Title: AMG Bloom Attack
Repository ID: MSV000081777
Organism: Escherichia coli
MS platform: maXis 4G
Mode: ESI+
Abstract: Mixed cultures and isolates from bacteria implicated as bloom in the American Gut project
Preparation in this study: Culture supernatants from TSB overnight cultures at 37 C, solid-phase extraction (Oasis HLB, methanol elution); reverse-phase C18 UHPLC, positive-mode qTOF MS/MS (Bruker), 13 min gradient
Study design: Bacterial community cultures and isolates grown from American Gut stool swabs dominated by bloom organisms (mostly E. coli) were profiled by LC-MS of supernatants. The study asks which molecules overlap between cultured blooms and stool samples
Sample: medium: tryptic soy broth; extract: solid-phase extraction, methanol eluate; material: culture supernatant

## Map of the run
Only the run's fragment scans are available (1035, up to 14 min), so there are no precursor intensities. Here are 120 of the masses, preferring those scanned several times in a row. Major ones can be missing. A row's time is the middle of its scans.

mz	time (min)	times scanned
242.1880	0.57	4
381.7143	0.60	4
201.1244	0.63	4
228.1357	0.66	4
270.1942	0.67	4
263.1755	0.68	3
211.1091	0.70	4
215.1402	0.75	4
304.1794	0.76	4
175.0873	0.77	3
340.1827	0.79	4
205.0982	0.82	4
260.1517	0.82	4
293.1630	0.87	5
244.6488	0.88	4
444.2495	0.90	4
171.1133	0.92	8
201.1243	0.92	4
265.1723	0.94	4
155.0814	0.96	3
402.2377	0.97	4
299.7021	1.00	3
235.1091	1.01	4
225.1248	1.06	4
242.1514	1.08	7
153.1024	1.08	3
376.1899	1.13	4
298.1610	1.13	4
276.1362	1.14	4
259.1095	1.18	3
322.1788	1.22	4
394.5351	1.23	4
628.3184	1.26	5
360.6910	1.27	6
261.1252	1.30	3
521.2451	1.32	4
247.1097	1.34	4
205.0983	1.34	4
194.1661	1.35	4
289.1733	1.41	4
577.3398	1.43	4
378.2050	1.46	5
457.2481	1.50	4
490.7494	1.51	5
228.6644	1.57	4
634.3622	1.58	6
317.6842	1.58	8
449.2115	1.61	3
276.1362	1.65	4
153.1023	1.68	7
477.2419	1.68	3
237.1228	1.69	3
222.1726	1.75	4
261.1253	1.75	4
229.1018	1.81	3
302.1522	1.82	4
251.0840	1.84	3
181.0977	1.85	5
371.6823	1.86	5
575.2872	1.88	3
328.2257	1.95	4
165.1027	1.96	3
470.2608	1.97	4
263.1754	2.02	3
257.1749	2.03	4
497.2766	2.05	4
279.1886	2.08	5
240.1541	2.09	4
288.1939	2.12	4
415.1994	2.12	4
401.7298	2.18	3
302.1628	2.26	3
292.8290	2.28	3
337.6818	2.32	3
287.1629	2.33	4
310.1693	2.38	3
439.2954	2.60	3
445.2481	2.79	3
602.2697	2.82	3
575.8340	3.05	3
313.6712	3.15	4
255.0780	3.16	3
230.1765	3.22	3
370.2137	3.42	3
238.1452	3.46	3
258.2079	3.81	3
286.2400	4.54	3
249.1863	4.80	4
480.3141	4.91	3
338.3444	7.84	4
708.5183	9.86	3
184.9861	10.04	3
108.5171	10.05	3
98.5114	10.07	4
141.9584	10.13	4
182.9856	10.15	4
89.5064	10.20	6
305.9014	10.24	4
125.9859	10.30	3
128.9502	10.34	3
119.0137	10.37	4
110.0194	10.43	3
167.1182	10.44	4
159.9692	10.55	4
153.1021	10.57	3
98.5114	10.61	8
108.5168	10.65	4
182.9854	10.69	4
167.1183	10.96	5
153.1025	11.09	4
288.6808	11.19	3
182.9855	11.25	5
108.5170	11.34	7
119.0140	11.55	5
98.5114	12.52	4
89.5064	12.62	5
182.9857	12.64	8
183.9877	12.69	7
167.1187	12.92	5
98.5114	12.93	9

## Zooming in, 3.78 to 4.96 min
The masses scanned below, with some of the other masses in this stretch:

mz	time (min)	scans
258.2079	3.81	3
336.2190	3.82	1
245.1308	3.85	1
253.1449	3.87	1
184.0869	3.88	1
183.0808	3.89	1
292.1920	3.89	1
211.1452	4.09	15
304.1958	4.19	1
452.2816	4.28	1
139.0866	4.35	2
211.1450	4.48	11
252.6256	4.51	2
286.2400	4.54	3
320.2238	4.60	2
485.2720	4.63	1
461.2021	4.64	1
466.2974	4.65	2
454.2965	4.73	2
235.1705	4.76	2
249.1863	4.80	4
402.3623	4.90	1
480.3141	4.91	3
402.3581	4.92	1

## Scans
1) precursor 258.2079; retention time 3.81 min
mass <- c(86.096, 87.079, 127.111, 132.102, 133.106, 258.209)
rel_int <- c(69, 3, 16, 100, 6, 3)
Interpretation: Ion C14H28NO3+, likely [M+H]+ of C14H27NO3; structure open. (p = 0.98). Likely class: Carboxylic acids and derivatives.
Possible structures for C14H27NO3 [M+H]+ (probability):
- Leu-C8:0, CCCCCCCC(=O)NC(CC(C)C)C(=O)O, p=0.14
- 3-methyl-2-(octanoylamino)pentanoic acid, CCCCCCCC(=O)NC(C(=O)O)C(C)CC (in silico), p=0.06
- other, p=0.80
Fragment ions:
- 86.096 C5H12N+
- 127.111 C8H15O+
- 132.102 C6H14NO2+
- 258.209 precursor

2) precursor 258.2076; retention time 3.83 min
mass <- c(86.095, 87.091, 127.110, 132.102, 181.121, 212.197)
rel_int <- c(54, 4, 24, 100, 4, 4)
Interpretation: Ion C14H28NO3+, likely [M+H]+ of C14H27NO3; structure open. (p = 0.96).
Possible structures for C14H27NO3 [M+H]+ (probability):
- Leu-C8:0, CCCCCCCC(=O)NC(CC(C)C)C(=O)O, p=0.14
- 3-methyl-2-(octanoylamino)pentanoic acid, CCCCCCCC(=O)NC(C(=O)O)C(C)CC (in silico), p=0.06
- other, p=0.80
Fragment ions:
- 86.095 C5H12N+
- 127.110 C8H15O+
- 132.102 C6H14NO2+

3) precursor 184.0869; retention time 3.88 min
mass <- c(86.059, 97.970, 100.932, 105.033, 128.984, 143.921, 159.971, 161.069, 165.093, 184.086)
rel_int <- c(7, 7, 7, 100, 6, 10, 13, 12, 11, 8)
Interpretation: Candidate ion formulas, none certain: C11H10N3+, score 0.10.

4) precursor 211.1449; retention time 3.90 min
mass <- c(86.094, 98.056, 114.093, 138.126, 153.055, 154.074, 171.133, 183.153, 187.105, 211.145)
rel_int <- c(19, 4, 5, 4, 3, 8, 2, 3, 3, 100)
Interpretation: Tentative composition C11H19N2O2+.

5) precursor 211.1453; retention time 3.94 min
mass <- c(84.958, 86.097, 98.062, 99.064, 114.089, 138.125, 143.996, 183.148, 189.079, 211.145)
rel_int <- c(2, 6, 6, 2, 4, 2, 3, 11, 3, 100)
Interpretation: [M+H]+ of C11H18N2O2; a weak lead is Cyclo(proline-leucine), CC(C)CC1NC(=O)C2CCCN2C1=O or something close to it.

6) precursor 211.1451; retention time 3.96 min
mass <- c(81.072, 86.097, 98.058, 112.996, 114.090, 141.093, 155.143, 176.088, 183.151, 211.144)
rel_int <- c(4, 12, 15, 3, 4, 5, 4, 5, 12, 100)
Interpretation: Tentative composition C11H19N2O2+.

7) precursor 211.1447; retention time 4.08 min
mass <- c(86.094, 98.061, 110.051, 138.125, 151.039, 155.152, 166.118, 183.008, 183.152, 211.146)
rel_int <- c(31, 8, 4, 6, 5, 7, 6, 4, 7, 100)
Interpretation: Ion formula C11H19N2O2+; adduct and structure open.

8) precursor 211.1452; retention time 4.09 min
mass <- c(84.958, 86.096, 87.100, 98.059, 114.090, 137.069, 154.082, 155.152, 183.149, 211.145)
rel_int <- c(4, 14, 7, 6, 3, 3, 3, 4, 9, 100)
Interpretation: Tentative composition C11H19N2O2+.

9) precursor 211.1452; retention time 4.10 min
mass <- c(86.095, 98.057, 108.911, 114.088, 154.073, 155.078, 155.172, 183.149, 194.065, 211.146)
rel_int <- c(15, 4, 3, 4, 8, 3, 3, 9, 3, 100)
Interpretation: [M+H]+ of C11H18N2O2; a weak lead is Cyclo(proline-leucine), CC(C)CC1NC(=O)C2CCCN2C1=O or something close to it.

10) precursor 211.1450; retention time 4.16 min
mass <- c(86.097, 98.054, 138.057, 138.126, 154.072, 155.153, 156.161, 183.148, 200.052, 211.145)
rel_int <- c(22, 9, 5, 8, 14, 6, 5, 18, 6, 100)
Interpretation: Tentative composition C11H19N2O2+. (p = 0.68).
Possible structures for C11H18N2O2 [M+H]+ (probability):
- Cyclo(proline-leucine), CC(C)CC1NC(=O)C2CCCN2C1=O, p=0.10
- other, p=0.90
Fragment ions:
- 86.097 C5H12N+
- 138.126 C9H16N+ (loss of C2H3NO2)
- 155.153 C9H19N2+ (loss of C2O2)
- 183.148 C10H19N2O+ (loss of CO)
- 211.145 precursor

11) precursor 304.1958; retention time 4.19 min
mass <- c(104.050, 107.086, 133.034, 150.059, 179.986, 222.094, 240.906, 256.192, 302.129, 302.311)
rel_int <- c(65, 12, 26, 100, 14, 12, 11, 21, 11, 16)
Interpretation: [M+H]+ of C15H29NO3S, probably 2-(decanoylamino)-4-methylsulfanylbutanoic acid, CCCCCCCCCC(=O)NC(CCSC)C(=O)O. (p = 0.84).
Possible structures for C15H29NO3S [M+H]+ (probability):
- 2-(decanoylamino)-4-methylsulfanylbutanoic acid, CCCCCCCCCC(=O)NC(CCSC)C(=O)O, p=0.84
- other, p=0.16
Fragment ions:
- 104.050 C7H6N+
- 107.086 C8H11+
- 150.059 C5H12NO2S+ (*NC(CCSC)C(=O)O)
- 256.192 C14H26NO3+ (loss of CH4S)

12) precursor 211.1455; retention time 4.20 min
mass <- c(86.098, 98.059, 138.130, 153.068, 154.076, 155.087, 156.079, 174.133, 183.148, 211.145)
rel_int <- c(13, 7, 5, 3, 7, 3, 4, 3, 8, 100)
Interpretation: [M+H]+ of C11H18N2O2; a weak lead is Cyclo(proline-leucine), CC(C)CC1NC(=O)C2CCCN2C1=O or something close to it.

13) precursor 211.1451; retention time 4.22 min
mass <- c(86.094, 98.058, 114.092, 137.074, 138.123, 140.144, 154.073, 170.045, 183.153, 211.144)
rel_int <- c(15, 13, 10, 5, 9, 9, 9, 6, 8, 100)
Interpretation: Ion formula C11H19N2O2+; adduct and structure open.

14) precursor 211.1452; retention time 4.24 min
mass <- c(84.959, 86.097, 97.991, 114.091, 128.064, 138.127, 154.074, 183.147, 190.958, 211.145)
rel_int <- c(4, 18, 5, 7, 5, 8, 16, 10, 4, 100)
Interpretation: [M+H]+ of C11H18N2O2; a weak lead is Cyclo(proline-leucine), CC(C)CC1NC(=O)C2CCCN2C1=O or something close to it. (p = 0.58).
Fragment ions:
- 86.097 C5H12N+
- 114.091 C6H12NO+ (loss of C5H7NO)
- 138.127 C9H16N+ (loss of C2H3NO2)
- 183.147 C10H19N2O+ (loss of CO)
- 211.145 precursor

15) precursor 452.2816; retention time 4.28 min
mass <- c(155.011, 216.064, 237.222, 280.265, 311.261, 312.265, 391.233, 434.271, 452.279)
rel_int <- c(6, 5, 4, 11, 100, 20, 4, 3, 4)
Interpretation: Ion formula C21H43NO7P+; adduct and structure open.

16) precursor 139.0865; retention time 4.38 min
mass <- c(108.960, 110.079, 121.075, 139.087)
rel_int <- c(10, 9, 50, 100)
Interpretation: Ion C7H11N2O+, likely [M+H]+ of C7H10N2O; structure open. (p = 0.90).
Possible structures for C7H10N2O [M+H]+ (probability):
- (5-cyclopropyl-1H-imidazol-2-yl)methanol, OCc1ncc(C2CC2)[nH]1, p=0.10
- 6-methyl-6,7-dihydro-5H-pyrrolo[1,2-a]imidazol-7-ol, CC1Cn2ccnc2C1O, p=0.06
- (2-cyclopropyl-1H-imidazol-5-yl)methanol, OCc1cnc(C2CC2)[nH]1, p=0.05
- other, p=0.79
Fragment ions:
- 121.075 C7H9N2+ (loss of H2O)
- 139.087 precursor

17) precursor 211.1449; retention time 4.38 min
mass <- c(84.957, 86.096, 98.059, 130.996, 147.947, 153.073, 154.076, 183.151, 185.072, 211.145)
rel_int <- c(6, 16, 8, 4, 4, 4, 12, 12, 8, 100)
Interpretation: Ion C11H19N2O2+, likely [M+H]+ of C11H18N2O2; structure open.

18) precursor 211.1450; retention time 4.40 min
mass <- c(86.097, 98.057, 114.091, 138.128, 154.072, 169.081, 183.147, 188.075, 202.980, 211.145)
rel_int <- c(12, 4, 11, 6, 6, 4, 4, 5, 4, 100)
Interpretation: [M+H]+ of C11H18N2O2; a weak lead is Cyclo(proline-leucine), CC(C)CC1NC(=O)C2CCCN2C1=O or something close to it. (p = 0.58). Likely class: Carboxylic acids and derivatives.
Fragment ions:
- 86.097 C5H12N+
- 114.091 C6H12NO+ (loss of C5H7NO)
- 138.128 C9H16N+ (loss of C2H3NO2)
- 183.147 C10H19N2O+ (loss of CO)
- 211.145 precursor

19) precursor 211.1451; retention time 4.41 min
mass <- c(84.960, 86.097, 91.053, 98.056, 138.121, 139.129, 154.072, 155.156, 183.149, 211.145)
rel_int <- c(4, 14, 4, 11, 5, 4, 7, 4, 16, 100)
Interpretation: [M+H]+ of C11H18N2O2; a weak lead is Cyclo(proline-leucine), CC(C)CC1NC(=O)C2CCCN2C1=O or something close to it. (p = 0.60).
Possible structures for C11H18N2O2 [M+H]+ (probability):
- Cyclo(proline-leucine), CC(C)CC1NC(=O)C2CCCN2C1=O, p=0.39
- CCCCC1NC(=O)C2CCCN2C1=O, p=0.06
- other, p=0.55
Fragment ions:
- 86.097 C5H12N+
- 91.053 C7H7+
- 183.149 C10H19N2O+ (loss of CO)
- 211.145 precursor

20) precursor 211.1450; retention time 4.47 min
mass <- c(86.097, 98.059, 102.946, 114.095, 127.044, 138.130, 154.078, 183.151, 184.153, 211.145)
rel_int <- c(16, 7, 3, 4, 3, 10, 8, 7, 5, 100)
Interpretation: [M+H]+ of C11H18N2O2; a weak lead is Cyclo(proline-leucine), CC(C)CC1NC(=O)C2CCCN2C1=O or something close to it.

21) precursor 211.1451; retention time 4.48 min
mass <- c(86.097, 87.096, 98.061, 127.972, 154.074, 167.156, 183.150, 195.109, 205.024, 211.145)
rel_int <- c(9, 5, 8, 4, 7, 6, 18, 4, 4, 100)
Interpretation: Ion C11H19N2O2+, likely [M+H]+ of C11H18N2O2; structure open. (p = 0.76).
Possible structures for C11H18N2O2 [M+H]+ (probability):
- Cyclo(proline-leucine), CC(C)CC1NC(=O)C2CCCN2C1=O, p=0.16
- CCCCC1NC(=O)C2CCCN2C1=O, p=0.03
- other, p=0.81
Fragment ions:
- 86.097 C5H12N+
- 98.061 C5H8NO+
- 183.150 C10H19N2O+ (loss of CO)
- 211.145 precursor

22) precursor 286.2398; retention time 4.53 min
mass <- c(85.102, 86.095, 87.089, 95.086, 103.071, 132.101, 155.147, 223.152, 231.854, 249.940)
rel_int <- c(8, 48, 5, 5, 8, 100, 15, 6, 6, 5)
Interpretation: [M+H]+ of C16H31NO3; a weak lead is Leu-C10:0, CCCCCCCCCC(=O)NC(CC(C)C)C(=O)O or something close to it. This scan alone may not settle the call. (p = 0.54).
Possible structures for C16H31NO3 [M+H]+ (probability):
- Leu-C10:0, CCCCCCCCCC(=O)NC(CC(C)C)C(=O)O, p=0.39
- 2-(decanoylamino)hexanoic acid, CCCCCCCCCC(=O)NC(CCCC)C(=O)O, p=0.11
- other, p=0.50
Fragment ions:
- 85.102 C6H13+
- 86.095 C5H12N+
- 95.086 C7H11+
- 132.101 C6H14NO2+

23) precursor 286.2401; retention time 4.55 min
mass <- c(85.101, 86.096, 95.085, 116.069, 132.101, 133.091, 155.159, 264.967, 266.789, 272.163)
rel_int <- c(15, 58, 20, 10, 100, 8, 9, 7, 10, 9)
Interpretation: Ion C16H32NO3+, likely [M+H]+ of C16H31NO3; structure open. (p = 0.87). Likely class: Carboxylic acids and derivatives.
Possible structures for C16H31NO3 [M+H]+ (probability):
- Leu-C10:0, CCCCCCCCCC(=O)NC(CC(C)C)C(=O)O, p=0.22
- 2-(decanoylamino)hexanoic acid, CCCCCCCCCC(=O)NC(CCCC)C(=O)O, p=0.05
- other, p=0.73
Fragment ions:
- 85.101 C6H13+
- 86.096 C5H12N+
- 95.085 C7H11+
- 116.069 C5H10NO2+
- 132.101 C6H14NO2+

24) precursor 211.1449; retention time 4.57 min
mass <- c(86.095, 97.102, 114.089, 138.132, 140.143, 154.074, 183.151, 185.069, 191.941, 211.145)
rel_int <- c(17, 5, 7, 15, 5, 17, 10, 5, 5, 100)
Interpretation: [M+H]+ of C11H18N2O2; a weak lead is Cyclo(proline-leucine), CC(C)CC1NC(=O)C2CCCN2C1=O or something close to it.

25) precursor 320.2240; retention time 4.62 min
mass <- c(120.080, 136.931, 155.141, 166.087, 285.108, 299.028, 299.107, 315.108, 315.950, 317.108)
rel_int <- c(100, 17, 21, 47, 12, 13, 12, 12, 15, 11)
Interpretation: [M+H]+ of C19H29NO3; a weak lead is Phe-C10:0, CCCCCCCCCC(=O)NC(Cc1ccccc1)C(=O)O or something close to it. (p = 0.58).
Possible structures for C19H29NO3 [M+H]+ (probability):
- Phe-C10:0, CCCCCCCCCC(=O)NC(Cc1ccccc1)C(=O)O, p=0.22
- 2-(3,7-dimethyloctanoylamino)-3-phenylpropanoic acid, CC(C)CCCC(C)CC(=O)NC(Cc1ccccc1)C(=O)O, p=0.06
- other, p=0.72
Fragment ions:
- 120.080 C8H10N+
- 166.087 C9H12NO2+

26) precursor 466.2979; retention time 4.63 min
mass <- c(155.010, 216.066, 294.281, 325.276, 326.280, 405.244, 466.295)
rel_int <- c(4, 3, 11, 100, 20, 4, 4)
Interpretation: Tentatively the lipid LPE 17:1 (C22H44NO7P, [M+H]+). (p = 0.61).
Fragment ions:
- 294.281 C19H36NO+
- 325.276 C20H37O3+
- 466.295 precursor

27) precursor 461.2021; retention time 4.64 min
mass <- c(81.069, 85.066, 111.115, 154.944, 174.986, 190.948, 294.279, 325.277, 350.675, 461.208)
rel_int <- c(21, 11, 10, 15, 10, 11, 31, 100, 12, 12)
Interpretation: Unknown.

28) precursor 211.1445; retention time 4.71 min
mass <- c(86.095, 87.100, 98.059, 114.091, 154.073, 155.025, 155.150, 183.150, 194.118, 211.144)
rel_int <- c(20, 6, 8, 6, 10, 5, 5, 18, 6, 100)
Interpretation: [M+H]+ of C11H18N2O2; a weak lead is Cyclo(proline-leucine), CC(C)CC1NC(=O)C2CCCN2C1=O or something close to it. (p = 0.58).
Fragment ions:
- 86.095 C5H12N+
- 98.059 C5H8NO+
- 114.091 C6H12NO+ (loss of C5H7NO)
- 183.150 C10H19N2O+ (loss of CO)
- 194.118 C11H16NO2+ (loss of NH3)
- 211.144 precursor

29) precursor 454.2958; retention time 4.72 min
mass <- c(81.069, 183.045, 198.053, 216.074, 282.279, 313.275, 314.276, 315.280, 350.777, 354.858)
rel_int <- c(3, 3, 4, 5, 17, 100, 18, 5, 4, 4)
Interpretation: Tentatively the lipid LPE 16:0 (C21H44NO7P, [M+H]+). (p = 0.58).
Fragment ions:
- 282.279 C18H36NO+
- 313.275 C19H37O3+

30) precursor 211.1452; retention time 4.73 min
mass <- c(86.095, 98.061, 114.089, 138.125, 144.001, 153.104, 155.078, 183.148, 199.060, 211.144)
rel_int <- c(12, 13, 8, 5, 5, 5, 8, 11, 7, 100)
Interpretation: [M+H]+ of C11H18N2O2; a weak lead is Cyclo(proline-leucine), CC(C)CC1NC(=O)C2CCCN2C1=O or something close to it. (p = 0.60).
Possible structures for C11H18N2O2 [M+H]+ (probability):
- Cyclo(proline-leucine), CC(C)CC1NC(=O)C2CCCN2C1=O, p=0.39
- other, p=0.61
Fragment ions:
- 86.095 C5H12N+
- 98.061 C5H8NO+
- 114.089 C6H12NO+ (loss of C5H7NO)
- 183.148 C10H19N2O+ (loss of CO)
- 211.144 precursor

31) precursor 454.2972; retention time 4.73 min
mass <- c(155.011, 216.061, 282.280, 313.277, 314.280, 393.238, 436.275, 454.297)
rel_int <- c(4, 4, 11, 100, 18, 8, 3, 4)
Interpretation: [M+H]+ of LPE 16:0, C21H44NO7P; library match, given at the level the spectrum supports. The spectrum gives chain length, not branching or attachment site.
Fragment ions:
- 216.061 C5H15NO6P+
- 282.280 C18H36NO+
- 393.238 C19H38O6P+ (loss of C2H7NO)
- 454.297 precursor

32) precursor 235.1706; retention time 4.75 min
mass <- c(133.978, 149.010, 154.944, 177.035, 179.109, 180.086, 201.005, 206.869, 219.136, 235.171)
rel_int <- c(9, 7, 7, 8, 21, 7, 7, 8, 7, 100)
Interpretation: Ion formula C15H23O2+; adduct and structure open. This scan alone may not settle the call.

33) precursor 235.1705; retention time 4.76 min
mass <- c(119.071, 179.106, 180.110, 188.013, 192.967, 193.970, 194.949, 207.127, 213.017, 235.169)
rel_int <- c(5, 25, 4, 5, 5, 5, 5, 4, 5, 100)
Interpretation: Ion formula C15H23O2+; adduct and structure open. This scan alone may not settle the call.

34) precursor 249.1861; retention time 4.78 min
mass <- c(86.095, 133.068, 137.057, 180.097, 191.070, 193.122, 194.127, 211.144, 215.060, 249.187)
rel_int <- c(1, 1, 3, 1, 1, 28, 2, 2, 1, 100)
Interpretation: Tentatively 3',5'-Bis(tert-butyl)-4'-hydroxyacetophenone, CC(=O)c1cc(C(C)(C)C)c(O)c(C(C)(C)C)c1 (C16H24O2, [M+H]+). This scan alone may not settle the call. (p = 0.62).
Possible structures for C16H24O2 [M+H]+ (probability):
- 3',5'-Bis(tert-butyl)-4'-hydroxyacetophenone, CC(=O)c1cc(C(C)(C)C)c(O)c(C(C)(C)C)c1, p=0.62
- other, p=0.38
Fragment ions:
- 193.122 C12H17O2+ (loss of C4H8)
- 249.187 precursor

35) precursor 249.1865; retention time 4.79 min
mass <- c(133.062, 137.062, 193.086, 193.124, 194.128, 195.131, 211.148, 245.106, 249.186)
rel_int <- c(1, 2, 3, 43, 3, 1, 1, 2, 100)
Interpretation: Ion formula C16H25O2+; adduct and structure open. This scan alone may not settle the call.

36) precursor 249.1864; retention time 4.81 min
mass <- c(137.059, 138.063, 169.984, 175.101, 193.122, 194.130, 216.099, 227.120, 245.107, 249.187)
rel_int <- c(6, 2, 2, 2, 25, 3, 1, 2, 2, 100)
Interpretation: Tentatively 3',5'-Bis(tert-butyl)-4'-hydroxyacetophenone, CC(=O)c1cc(C(C)(C)C)c(O)c(C(C)(C)C)c1 (C16H24O2, [M+H]+). This scan alone may not settle the call. (p = 0.62).
Possible structures for C16H24O2 [M+H]+ (probability):
- 3',5'-Bis(tert-butyl)-4'-hydroxyacetophenone, CC(=O)c1cc(C(C)(C)C)c(O)c(C(C)(C)C)c1, p=0.62
- other, p=0.38
Fragment ions:
- 137.059 C8H9O2+
- 193.122 C12H17O2+ (loss of C4H8)
- 249.187 precursor

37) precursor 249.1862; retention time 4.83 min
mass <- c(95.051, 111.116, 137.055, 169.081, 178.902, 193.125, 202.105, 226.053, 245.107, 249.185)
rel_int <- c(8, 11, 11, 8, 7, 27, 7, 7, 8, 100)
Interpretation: Ion formula C16H25O2+; adduct and structure open. This scan alone may not settle the call.

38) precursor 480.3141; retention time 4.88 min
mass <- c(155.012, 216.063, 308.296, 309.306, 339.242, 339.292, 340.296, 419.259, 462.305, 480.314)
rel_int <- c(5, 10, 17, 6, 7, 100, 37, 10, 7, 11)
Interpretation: Ion C23H47NO7P+, likely [M+H]+ of C23H46NO7P; structure open. (p = 0.96).
Fragment ions:
- 216.063 C5H15NO6P+
- 308.296 C20H38NO+
- 339.292 C21H39O3+
- 419.259 C21H40O6P+ (loss of C2H7NO)

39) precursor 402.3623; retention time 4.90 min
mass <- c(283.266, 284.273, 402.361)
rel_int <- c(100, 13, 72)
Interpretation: Tentative composition C23H48NO4+. This scan alone may not settle the call.

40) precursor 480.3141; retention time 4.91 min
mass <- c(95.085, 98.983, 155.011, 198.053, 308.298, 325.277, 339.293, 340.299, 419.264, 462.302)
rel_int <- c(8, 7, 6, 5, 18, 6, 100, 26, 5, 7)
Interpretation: Ion formula C23H47NO7P+; adduct and structure open. This scan alone may not settle the call. Much of the strong signal is not assigned to this ion.

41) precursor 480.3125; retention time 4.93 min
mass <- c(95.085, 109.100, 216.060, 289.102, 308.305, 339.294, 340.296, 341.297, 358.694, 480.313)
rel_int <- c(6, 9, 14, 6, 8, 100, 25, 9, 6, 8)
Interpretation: Tentative composition C23H47NO7P+. Much of the strong signal is not assigned to this ion.

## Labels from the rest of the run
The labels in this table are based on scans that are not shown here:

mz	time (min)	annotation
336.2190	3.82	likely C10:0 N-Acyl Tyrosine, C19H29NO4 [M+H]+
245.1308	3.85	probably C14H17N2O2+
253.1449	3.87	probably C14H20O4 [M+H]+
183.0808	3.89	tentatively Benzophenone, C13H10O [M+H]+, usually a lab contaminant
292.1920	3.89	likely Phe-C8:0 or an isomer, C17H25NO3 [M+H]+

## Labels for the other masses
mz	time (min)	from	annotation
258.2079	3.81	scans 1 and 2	probably C14H27NO3 [M+H]+
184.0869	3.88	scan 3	unknown
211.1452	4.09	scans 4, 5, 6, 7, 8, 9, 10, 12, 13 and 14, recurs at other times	tentatively Cyclo(proline-leucine) or an isomer, C11H18N2O2 [M+H]+ (perhaps background, or a peak's tail)
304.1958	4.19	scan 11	likely 2-(decanoylamino)-4-methylsulfanylbutanoic acid, C15H29NO3S [M+H]+
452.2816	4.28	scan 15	probably C21H43NO7P+
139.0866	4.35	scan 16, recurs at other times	probably C7H10N2O [M+H]+ (perhaps background, or a peak's tail)
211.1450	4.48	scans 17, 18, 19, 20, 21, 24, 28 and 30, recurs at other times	tentatively Cyclo(proline-leucine) or an isomer, C11H18N2O2 [M+H]+ (perhaps background, or a peak's tail)
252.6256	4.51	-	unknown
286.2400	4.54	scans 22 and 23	tentatively Leu-C10:0 or an isomer, C16H31NO3 [M+H]+
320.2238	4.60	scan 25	tentatively Phe-C10:0 or an isomer, C19H29NO3 [M+H]+
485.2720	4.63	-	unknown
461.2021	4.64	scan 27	unknown
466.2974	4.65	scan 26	tentatively LPE 17:1, C22H44NO7P [M+H]+
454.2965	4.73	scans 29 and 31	putatively LPE 16:0, C21H44NO7P [M+H]+
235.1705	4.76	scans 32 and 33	probably C15H23O2+
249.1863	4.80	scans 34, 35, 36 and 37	tentatively 3',5'-Bis(tert-butyl)-4'-hydroxyacetophenone, C16H24O2 [M+H]+, usually a lab contaminant
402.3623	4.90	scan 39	tentatively C23H48NO4+
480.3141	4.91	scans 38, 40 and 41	probably C23H46NO7P [M+H]+
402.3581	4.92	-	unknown